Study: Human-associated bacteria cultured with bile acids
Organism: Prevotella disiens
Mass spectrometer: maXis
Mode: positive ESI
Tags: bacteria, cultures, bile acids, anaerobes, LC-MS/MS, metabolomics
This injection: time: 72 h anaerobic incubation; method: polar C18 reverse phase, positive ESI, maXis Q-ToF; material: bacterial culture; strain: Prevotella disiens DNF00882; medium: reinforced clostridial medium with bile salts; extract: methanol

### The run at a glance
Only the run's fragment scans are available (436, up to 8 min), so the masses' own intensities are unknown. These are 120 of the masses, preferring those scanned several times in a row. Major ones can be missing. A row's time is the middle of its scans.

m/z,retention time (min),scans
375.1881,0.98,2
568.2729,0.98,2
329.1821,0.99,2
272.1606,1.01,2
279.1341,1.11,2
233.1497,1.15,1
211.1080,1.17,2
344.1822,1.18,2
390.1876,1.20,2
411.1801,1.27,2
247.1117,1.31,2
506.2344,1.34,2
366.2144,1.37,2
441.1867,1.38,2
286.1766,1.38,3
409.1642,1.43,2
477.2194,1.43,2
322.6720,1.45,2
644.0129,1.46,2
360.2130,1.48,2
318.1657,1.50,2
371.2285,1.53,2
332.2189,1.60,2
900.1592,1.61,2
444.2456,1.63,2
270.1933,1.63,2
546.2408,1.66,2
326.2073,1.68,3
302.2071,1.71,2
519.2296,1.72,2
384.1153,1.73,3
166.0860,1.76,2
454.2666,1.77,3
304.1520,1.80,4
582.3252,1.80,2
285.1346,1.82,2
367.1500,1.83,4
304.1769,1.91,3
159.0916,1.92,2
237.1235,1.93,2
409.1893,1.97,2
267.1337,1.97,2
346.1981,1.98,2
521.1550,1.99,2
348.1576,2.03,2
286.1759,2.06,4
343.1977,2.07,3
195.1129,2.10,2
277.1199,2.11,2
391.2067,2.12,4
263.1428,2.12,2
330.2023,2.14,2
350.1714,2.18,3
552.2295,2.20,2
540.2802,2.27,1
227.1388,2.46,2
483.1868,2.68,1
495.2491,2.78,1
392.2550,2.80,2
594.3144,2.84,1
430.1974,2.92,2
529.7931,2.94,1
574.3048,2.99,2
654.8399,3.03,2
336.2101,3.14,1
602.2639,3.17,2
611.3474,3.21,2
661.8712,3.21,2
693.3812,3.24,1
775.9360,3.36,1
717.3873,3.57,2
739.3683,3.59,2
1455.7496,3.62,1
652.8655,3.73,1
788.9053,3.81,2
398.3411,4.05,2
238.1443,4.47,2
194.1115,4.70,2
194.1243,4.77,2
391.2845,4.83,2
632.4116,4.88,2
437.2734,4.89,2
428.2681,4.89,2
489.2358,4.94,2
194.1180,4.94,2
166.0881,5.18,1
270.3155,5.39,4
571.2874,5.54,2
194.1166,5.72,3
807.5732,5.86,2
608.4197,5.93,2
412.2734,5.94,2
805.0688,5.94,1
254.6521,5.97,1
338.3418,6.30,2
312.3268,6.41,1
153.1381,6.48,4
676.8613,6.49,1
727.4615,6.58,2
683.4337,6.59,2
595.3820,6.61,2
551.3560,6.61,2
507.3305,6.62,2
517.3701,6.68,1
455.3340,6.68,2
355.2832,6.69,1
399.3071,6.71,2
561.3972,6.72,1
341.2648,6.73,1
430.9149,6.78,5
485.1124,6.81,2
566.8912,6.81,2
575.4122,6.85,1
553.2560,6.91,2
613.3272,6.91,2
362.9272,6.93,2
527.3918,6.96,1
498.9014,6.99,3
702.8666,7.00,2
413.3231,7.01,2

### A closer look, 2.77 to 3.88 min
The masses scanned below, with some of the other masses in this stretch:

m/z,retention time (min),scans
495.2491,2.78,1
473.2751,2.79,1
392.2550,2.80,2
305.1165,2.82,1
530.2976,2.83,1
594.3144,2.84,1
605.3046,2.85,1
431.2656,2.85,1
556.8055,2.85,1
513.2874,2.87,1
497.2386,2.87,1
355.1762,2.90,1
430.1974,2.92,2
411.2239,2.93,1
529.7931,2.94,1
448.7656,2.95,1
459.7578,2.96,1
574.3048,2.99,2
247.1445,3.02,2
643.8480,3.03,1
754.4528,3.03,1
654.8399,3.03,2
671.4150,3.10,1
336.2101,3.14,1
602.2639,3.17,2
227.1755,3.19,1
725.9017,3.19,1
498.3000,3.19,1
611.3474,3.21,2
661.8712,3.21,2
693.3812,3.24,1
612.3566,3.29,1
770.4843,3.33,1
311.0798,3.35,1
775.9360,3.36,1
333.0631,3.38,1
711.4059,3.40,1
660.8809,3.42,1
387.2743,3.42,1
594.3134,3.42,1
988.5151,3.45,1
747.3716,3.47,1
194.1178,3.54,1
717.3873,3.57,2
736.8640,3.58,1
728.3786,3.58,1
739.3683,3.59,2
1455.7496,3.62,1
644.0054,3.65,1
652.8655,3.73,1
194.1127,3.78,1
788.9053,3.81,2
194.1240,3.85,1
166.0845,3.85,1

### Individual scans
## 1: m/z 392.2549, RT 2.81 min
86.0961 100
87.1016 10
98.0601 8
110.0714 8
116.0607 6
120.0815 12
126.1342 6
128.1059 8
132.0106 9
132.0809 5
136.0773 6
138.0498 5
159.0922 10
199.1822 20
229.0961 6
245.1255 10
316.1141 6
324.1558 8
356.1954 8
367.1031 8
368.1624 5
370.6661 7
Ion C21H34N3O4+, likely [M+H]+ of C21H33N3O4; structure open. Estimated probability 0.80.
Peak assignments: 159.0922 C10H11N2+; 132.0809 C9H10N+; 120.0815 C8H10N+; 110.0714 C5H8N3+; 98.0601 C5H8NO+; 86.0961 C5H12N+

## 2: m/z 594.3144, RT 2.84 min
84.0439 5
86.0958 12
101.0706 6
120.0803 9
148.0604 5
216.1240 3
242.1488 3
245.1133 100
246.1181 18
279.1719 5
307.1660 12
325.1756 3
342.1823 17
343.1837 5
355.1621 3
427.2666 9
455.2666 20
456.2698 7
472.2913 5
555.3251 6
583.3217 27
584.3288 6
By mass alone: 120.0803 C8H10N+, 101.0706 C4H9N2O+, 86.0958 C5H12N+, 84.0439 C4H6NO+. No confident formula. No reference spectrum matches.

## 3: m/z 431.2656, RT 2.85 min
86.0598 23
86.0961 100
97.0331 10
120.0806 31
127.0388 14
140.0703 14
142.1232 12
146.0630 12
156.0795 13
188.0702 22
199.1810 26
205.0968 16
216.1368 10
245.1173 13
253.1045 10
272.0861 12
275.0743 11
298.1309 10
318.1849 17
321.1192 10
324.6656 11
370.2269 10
The ion is C23H35N4O4+. This scan alone may not settle the call. Estimated probability 0.93.
Peak assignments: 318.1849 C22H24NO+; 298.1309 C17H18N2O3+•; 245.1173 C15H17O3+; 205.0968 C11H13N2O2+; 199.1810 C11H23N2O+; 188.0702 C11H10NO2+; 142.1232 C8H16NO+; 140.0703 C7H10NO2+; 127.0388 C6H7O3+; 120.0806 C8H10N+; 86.0961 C5H12N+; 86.0598 C4H8NO+

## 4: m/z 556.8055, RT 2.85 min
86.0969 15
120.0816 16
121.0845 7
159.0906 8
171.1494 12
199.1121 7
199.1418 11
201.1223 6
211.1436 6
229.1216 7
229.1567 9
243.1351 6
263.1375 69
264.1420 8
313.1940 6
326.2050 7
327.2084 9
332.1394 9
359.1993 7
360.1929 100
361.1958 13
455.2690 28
By mass alone: 171.1494 C9H19N2O+, 120.0816 C8H10N+, 86.0969 C5H12N+. No confident formula. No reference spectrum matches.

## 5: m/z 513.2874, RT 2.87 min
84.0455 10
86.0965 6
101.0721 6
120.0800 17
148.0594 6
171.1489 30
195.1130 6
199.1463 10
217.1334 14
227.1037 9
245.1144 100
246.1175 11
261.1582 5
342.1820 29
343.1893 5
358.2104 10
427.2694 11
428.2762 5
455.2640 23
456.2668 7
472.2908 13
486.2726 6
By mass alone: 120.0800 C8H10N+, 86.0965 C5H12N+. No confident formula. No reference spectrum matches.

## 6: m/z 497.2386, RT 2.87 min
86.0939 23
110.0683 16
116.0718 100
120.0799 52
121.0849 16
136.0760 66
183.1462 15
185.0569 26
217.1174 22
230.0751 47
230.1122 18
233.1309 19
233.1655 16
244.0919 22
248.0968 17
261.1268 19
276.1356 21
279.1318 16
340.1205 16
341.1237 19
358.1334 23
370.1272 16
By mass alone: 136.0760 C8H10NO+, 120.0799 C8H10N+. No confident formula. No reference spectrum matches.

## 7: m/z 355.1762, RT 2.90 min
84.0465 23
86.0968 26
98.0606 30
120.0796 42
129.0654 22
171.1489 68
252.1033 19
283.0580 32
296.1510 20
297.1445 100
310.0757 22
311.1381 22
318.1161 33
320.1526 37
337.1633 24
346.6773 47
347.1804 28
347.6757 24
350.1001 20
Ion formula probably C19H23N4O3+. This scan alone may not settle the call.

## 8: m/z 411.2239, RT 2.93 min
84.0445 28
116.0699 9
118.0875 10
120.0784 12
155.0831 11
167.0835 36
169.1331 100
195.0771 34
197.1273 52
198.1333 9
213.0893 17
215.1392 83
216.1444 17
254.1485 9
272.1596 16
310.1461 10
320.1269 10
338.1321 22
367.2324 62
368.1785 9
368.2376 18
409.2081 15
Ion formula probably C19H31N4O6+. This scan alone may not settle the call. Estimated probability 0.77.
Peak assignments: 367.2324 C18H31N4O4+ (CO2 lost); 320.1269 C17H20O6+•; 272.1596 C12H22N3O4+; 254.1485 C12H20N3O3+; 215.1392 C10H19N2O3+; 213.0893 C12H11N3O+•; 197.1273 C10H17N2O2+; 195.0771 C9H11N2O3+; 169.1331 C9H17N2O+; 116.0699 C5H10NO2+; 84.0445 C4H6NO+

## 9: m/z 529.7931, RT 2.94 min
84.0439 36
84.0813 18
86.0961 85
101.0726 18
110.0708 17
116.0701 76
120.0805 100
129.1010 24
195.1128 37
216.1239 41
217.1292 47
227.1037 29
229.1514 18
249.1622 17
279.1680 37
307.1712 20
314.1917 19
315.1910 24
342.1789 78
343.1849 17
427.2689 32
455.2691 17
By mass alone: 120.0805 C8H10N+, 116.0701 C5H10NO2+, 110.0708 C5H8N3+, 86.0961 C5H12N+, 84.0813 C5H10N+, 84.0439 C4H6NO+. No confident formula. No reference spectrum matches.

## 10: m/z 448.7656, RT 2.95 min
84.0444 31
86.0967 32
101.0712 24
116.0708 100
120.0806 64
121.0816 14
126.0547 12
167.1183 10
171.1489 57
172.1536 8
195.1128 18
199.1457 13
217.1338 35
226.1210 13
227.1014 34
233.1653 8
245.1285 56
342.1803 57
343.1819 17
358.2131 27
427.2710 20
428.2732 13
By mass alone: 167.1183 C9H15N2O+, 120.0806 C8H10N+, 116.0708 C5H10NO2+, 101.0712 C4H9N2O+, 86.0967 C5H12N+, 84.0444 C4H6NO+. No confident formula. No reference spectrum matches.

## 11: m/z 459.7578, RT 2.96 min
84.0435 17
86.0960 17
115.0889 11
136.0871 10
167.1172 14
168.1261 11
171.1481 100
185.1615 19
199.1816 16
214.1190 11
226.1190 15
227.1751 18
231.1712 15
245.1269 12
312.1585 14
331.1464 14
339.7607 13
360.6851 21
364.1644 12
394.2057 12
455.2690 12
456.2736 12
By mass alone: 86.0960 C5H12N+, 84.0435 C4H6NO+. No confident formula. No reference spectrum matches.

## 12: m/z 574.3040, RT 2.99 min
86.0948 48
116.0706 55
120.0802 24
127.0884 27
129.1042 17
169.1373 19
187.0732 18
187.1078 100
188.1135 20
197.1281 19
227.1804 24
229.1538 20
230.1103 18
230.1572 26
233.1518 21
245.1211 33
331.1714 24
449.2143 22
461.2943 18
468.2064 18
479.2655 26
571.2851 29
By mass alone: 120.0802 C8H10N+, 116.0706 C5H10NO2+. No confident formula. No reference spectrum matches.

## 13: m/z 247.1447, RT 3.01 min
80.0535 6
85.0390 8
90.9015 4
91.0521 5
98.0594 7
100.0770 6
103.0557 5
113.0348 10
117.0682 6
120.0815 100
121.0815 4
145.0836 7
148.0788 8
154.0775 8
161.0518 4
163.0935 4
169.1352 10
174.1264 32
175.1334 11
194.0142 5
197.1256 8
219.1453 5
Ion formula probably C14H19N2O2+. Estimated probability 0.88.
Peak assignments: 120.0815 C8H10N+; 113.0348 C4H5N2O2+; 98.0594 C5H8NO+; 85.0390 C3H5N2O+

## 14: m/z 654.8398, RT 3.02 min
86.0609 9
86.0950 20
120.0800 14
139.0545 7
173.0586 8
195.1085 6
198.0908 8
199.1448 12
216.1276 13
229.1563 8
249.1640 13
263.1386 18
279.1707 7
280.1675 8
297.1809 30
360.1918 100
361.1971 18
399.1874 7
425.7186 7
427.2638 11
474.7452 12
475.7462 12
By mass alone: 120.0800 C8H10N+, 86.0609 C4H8NO+. No confident formula. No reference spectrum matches.

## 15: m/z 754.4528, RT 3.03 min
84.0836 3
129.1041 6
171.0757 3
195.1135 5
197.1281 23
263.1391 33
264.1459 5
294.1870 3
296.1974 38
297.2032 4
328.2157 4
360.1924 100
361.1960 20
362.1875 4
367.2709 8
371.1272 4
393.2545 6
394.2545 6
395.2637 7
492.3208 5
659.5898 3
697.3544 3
Ion C39H60N7O8+, likely [M+H]+ of C39H59N7O8; structure open. Estimated probability 0.88. Class: Polypeptides.
Peak assignments: 393.2545 C25H33N2O2+; 296.1974 C15H26N3O3+; 264.1459 C12H18N5O2+; 263.1391 C14H19N2O3+; 197.1281 C10H17N2O2+; 195.1135 C10H15N2O2+
Structure candidates for C39H59N7O8 [M+H]+, most likely first: CC(C)C(N)C(=O)N1CCCC1C(=O)NC(C(=O)NC(C(=O)N1CCCC1C(=O)N1CCCC1C(=O)NC(Cc1ccccc1)C(=O)O)C(C)C)C(C)C (in silico) (0.19); CC(C)C(NC(=O)C1CCCN1)C(=O)NC(C(=O)NC(C(=O)N1CCCC1C(=O)N1CCCC1C(=O)NC(Cc1ccccc1)C(=O)O)C(C)C)C(C)C (in silico) (0.03); none of these (0.78)

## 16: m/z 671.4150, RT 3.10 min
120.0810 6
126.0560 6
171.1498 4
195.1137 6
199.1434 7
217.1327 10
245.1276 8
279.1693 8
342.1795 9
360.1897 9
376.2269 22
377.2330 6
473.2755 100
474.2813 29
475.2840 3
[M+H]+ of C35H54N6O7; a weak lead is CC(C)CC(NC(=O)C(Cc1ccccc1)NC(=O)C1CCCN1C(=O)C1CCCN1C(=O)C(NC(=O)C(N)C(C)C)C(C)C)C(=O)O or something close to it. Estimated probability 0.58. Class: Polypeptides.
Peak assignments: 473.2755 C25H37N4O5+; 376.2269 C25H30NO2+; 279.1693 C15H23N2O3+; 245.1276 C14H17N2O2+; 217.1327 C13H17N2O+; 199.1434 C10H19N2O2+; 195.1137 C10H15N2O2+; 120.0810 C8H10N+

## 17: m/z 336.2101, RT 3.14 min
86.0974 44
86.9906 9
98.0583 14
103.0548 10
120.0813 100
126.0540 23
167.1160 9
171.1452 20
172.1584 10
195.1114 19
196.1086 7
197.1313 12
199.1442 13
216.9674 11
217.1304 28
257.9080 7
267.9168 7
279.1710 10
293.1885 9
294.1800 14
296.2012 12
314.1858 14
By mass alone: 120.0813 C8H10N+, 103.0548 C8H7+. No confident formula. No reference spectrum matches.

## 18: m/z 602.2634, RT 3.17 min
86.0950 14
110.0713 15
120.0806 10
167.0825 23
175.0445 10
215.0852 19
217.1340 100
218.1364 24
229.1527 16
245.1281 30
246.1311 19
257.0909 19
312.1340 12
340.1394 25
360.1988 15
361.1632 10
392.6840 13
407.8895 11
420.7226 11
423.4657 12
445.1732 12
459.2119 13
Ion C29H40N5O7S+, likely [M+H]+ of C29H39N5O7S; structure open. This scan alone may not settle the call. Estimated probability 0.91.
Peak assignments: 360.1988 C21H30NO2S+; 246.1311 C15H20NS+; 245.1281 C14H17N2O2+; 217.1340 C13H17N2O+; 175.0445 C10H9NS+•; 120.0806 C8H10N+; 110.0713 C5H8N3+
Structure candidates for C29H39N5O7S [M+H]+, most likely first: CSCCC(NC(=O)C1CCC(=O)N1)C(=O)N1CCCC1C(=O)NC(Cc1ccccc1)C(=O)N1CCCC1C(=O)O (in silico) (0.20); none of these (0.80)

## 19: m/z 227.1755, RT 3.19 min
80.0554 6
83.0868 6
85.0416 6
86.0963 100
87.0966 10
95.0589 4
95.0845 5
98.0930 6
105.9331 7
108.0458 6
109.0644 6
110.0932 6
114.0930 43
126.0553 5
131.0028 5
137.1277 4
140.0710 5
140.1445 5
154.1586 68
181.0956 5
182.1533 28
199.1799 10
The ion is C12H23N2O2+. Estimated probability 0.97. Class: Carboxylic acids and derivatives. This scan alone may not settle the call.
Peak assignments: 199.1799 C11H23N2O+ (CO lost); 182.1533 C11H20NO+ (CH3NO lost); 154.1586 C10H20N+ (C2H3NO2 lost); 140.0710 C7H10NO2+ (C5H13N lost); 126.0553 C6H8NO2+; 109.0644 C7H9O+; 86.0963 C5H12N+
Structure candidates, most likely first: Leucylleucine, CC(C)CC(N)C(=O)NC(CC(C)C)C(=O)O as [M+H-H2O]+ (0.17); Cyclo(L-leucyl-leucyl), CC(C)CC1NC(=O)C(CC(C)C)NC1=O as [M+H]+ (0.09); Cyclo-(Leu-Ile), CCC(C)C1N=C(O)C(CC(C)C)N=C1O as [M+H]+ (0.05); none of these (0.69)

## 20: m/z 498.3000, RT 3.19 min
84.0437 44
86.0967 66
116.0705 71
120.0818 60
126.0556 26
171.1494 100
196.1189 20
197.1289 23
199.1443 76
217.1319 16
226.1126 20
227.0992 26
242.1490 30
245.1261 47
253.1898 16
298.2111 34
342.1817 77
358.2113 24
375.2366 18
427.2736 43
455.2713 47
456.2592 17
By mass alone: 126.0556 C6H8NO2+, 116.0705 C5H10NO2+, 86.0967 C5H12N+, 84.0437 C4H6NO+. No confident formula. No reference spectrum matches.

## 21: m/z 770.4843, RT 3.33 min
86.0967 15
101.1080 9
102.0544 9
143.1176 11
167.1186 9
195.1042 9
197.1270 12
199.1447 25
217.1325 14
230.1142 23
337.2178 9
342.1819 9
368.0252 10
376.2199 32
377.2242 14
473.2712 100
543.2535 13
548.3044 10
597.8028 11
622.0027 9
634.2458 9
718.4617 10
Ion C40H64N7O8+, likely [M+H]+ of C40H63N7O8; structure open. This scan alone may not settle the call. Estimated probability 0.79.
Peak assignments: 543.2535 C26H35N6O7+; 376.2199 C15H30N5O6+; 342.1819 C19H24N3O3+; 217.1325 C13H17N2O+; 199.1447 C10H19N2O2+; 197.1270 C8H15N5O+•; 167.1186 C9H15N2O+; 143.1176 C7H15N2O+; 102.0544 C4H8NO2+; 101.1080 C5H13N2+; 86.0967 C5H12N+
Structure candidates for C40H63N7O8 [M+H]+, most likely first: CC(C)CC(NC(=O)C(Cc1ccccc1)NC(=O)C1CCCN1C(=O)C1CCCN1C(=O)C(NC(=O)C(NC(=O)C(N)C(C)C)C(C)C)C(C)C)C(=O)O (in silico) (0.11); none of these (0.89)

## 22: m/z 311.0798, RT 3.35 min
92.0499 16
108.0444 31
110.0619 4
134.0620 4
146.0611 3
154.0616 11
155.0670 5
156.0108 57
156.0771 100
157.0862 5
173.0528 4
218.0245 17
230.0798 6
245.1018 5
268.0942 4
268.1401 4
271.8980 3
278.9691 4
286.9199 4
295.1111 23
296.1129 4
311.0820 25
Formula C12H14N4O4S, ion [M+H]+. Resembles Sulfadimethoxine (COc1cc(NS(=O)(=O)c2ccc(N)cc2)nc(OC)n1) but not peak for peak; possibly an isomer. Ambiguous: Sulfadoxine (COc1ncnc(NS(=O)(=O)c2ccc(N)cc2)c1OC) fits too. Compound class: Benzenoids / Benzene and substituted derivatives.
Peak assignments: 311.0820 C12H15N4O4S+ precursor; 245.1018 C12H13N4O2+ (H2O2S lost); 218.0245 C9H6N4OS+•; 156.0771 C6H10N3O2+; 156.0108 C6H6NO2S+; 154.0616 C6H8N3O2+; 108.0444 C6H6NO+; 92.0499 C6H6N+

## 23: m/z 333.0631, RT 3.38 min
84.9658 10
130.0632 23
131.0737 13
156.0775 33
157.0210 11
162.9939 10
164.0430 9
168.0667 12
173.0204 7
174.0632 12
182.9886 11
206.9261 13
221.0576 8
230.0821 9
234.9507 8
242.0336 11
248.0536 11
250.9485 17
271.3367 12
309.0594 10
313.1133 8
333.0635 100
Elutes with scan 22, and together they fit one molecule, C12H14N4O4S, as [M+H]+ there and [M+Na]+ here. [M+Na]+ of C12H14N4O4S; best candidate, uncertain: Sulfadimethoxine, COc1cc(NS(=O)(=O)c2ccc(N)cc2)nc(OC)n1. Estimated probability 0.52. Class: Benzene and substituted derivatives. This ion alone may not settle the call.
Peak assignments: 333.0635 C12H14N4NaO4S+ precursor; 248.0536 C10H8N4O4+•; 174.0632 C7H9N3NaO+; 173.0204 C8H6NaO3+; 164.0430 C5H7N3NaO2+; 162.9939 C5H4N2NaOS+; 157.0210 C3H6N2NaO4+; 131.0737 C9H9N+•; 130.0632 C7H9NNa+

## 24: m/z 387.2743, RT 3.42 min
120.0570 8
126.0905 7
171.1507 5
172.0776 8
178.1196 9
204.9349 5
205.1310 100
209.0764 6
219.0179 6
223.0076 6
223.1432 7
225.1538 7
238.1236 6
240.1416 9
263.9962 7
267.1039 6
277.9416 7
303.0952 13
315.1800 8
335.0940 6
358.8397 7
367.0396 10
Ion formula probably C20H36N4NaO2+. This scan alone may not settle the call. Estimated probability 0.74.
Peak assignments: 315.1800 C15H24N4NaO2+ (C5H12 lost); 223.1432 C12H19N2O2+; 205.1310 C10H18N2NaO+; 178.1196 C9H17NNaO+; 126.0905 C7H12NO+

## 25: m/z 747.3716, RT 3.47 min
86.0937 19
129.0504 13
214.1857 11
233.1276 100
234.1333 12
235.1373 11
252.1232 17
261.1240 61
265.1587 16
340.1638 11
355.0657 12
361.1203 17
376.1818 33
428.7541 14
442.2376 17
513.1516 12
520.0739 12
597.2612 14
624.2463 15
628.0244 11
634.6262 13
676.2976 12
Ion C39H51N6O9+, likely [M+H]+ of C39H50N6O9; structure open. This scan alone may not settle the call. Estimated probability 0.78.
Peak assignments: 676.2976 C35H42N5O9+ (C4H9N lost); 624.2463 C36H36N2O8+•; 597.2612 C35H37N2O7+; 513.1516 C30H25O8+; 442.2376 C29H32NO3+; 355.0657 C16H11N4O6+; 265.1587 C19H21O+; 261.1240 C14H17N2O3+; 233.1276 C13H17N2O2+

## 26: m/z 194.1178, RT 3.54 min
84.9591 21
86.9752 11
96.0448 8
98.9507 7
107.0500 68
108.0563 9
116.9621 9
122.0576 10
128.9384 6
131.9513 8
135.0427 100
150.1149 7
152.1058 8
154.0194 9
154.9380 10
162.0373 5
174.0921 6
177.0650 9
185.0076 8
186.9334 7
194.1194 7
The ion is C11H16NO2+. This scan alone may not settle the call.

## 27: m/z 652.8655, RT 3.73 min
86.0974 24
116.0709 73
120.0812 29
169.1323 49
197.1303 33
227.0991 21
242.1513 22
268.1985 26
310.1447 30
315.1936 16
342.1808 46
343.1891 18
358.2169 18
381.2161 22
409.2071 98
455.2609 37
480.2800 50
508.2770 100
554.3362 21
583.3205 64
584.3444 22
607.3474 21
By mass alone: 120.0812 C8H10N+, 116.0709 C5H10NO2+. No confident formula. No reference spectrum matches.

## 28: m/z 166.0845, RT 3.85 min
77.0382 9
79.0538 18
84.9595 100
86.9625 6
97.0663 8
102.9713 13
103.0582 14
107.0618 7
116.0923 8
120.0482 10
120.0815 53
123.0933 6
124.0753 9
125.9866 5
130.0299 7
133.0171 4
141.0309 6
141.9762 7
By mass alone: 79.0538 C6H7+, 77.0382 C6H5+. No confident formula. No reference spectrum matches.

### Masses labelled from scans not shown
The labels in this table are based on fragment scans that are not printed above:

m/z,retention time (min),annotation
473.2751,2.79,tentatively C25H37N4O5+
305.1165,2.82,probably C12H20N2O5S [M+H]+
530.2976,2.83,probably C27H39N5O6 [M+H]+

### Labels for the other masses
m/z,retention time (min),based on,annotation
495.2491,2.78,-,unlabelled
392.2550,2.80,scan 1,probably C21H33N3O4 [M+H]+
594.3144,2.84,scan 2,unlabelled
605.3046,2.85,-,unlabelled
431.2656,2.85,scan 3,probably C23H35N4O4+
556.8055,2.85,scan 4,unlabelled
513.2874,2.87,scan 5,unlabelled
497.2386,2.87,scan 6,unlabelled
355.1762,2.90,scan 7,tentatively C19H23N4O3+
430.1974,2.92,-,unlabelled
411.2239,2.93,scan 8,tentatively C19H31N4O6+
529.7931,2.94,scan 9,unlabelled
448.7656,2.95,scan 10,unlabelled
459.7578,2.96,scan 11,unlabelled
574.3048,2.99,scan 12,unlabelled
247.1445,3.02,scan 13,tentatively C14H19N2O2+
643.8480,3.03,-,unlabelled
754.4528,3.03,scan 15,probably C39H59N7O8 [M+H]+
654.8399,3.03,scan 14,unlabelled
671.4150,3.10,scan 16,"tentatively CC(C)CC(NC(=O)C(Cc1ccccc1)NC(=O)C1CCCN1C(=O)C1CCCN1C(=O)C(NC(=O)C(N)C(C)C)C(C)C)C(=O)O or an isomer, C35H54N6O7 [M+H]+"
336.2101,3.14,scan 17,unlabelled
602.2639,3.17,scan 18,probably C29H39N5O7S [M+H]+
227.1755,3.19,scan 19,probably C12H23N2O2+
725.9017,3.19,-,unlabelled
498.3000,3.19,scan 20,unlabelled
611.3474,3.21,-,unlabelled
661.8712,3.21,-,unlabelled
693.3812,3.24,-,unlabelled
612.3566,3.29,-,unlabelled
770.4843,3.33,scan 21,probably C40H63N7O8 [M+H]+
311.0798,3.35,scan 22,"tentatively Sulfadimethoxine or an isomer, C12H14N4O4S [M+H]+, often an added standard"
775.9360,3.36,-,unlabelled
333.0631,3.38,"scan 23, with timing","probably [M+Na]+ of the molecule that gives 311.0798 (tentatively Sulfadimethoxine or an isomer), often an added standard"
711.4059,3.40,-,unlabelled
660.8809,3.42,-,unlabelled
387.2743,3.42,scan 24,tentatively C20H36N4NaO2+
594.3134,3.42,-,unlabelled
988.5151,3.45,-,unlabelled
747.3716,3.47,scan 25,probably C39H50N6O9 [M+H]+
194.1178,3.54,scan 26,probably C11H16NO2+
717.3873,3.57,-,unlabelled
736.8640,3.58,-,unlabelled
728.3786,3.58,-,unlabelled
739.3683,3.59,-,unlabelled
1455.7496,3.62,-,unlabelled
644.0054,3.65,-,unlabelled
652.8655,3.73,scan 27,unlabelled
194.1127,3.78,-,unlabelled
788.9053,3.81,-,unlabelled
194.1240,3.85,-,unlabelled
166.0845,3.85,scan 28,unlabelled

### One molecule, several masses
- At 3.35 min, 2 masses probably come from one molecule, tentatively Sulfadimethoxine or an isomer (C12H14N4O4S), often an added standard: 311.0798 [M+H]+ and 333.0631 [M+Na]+.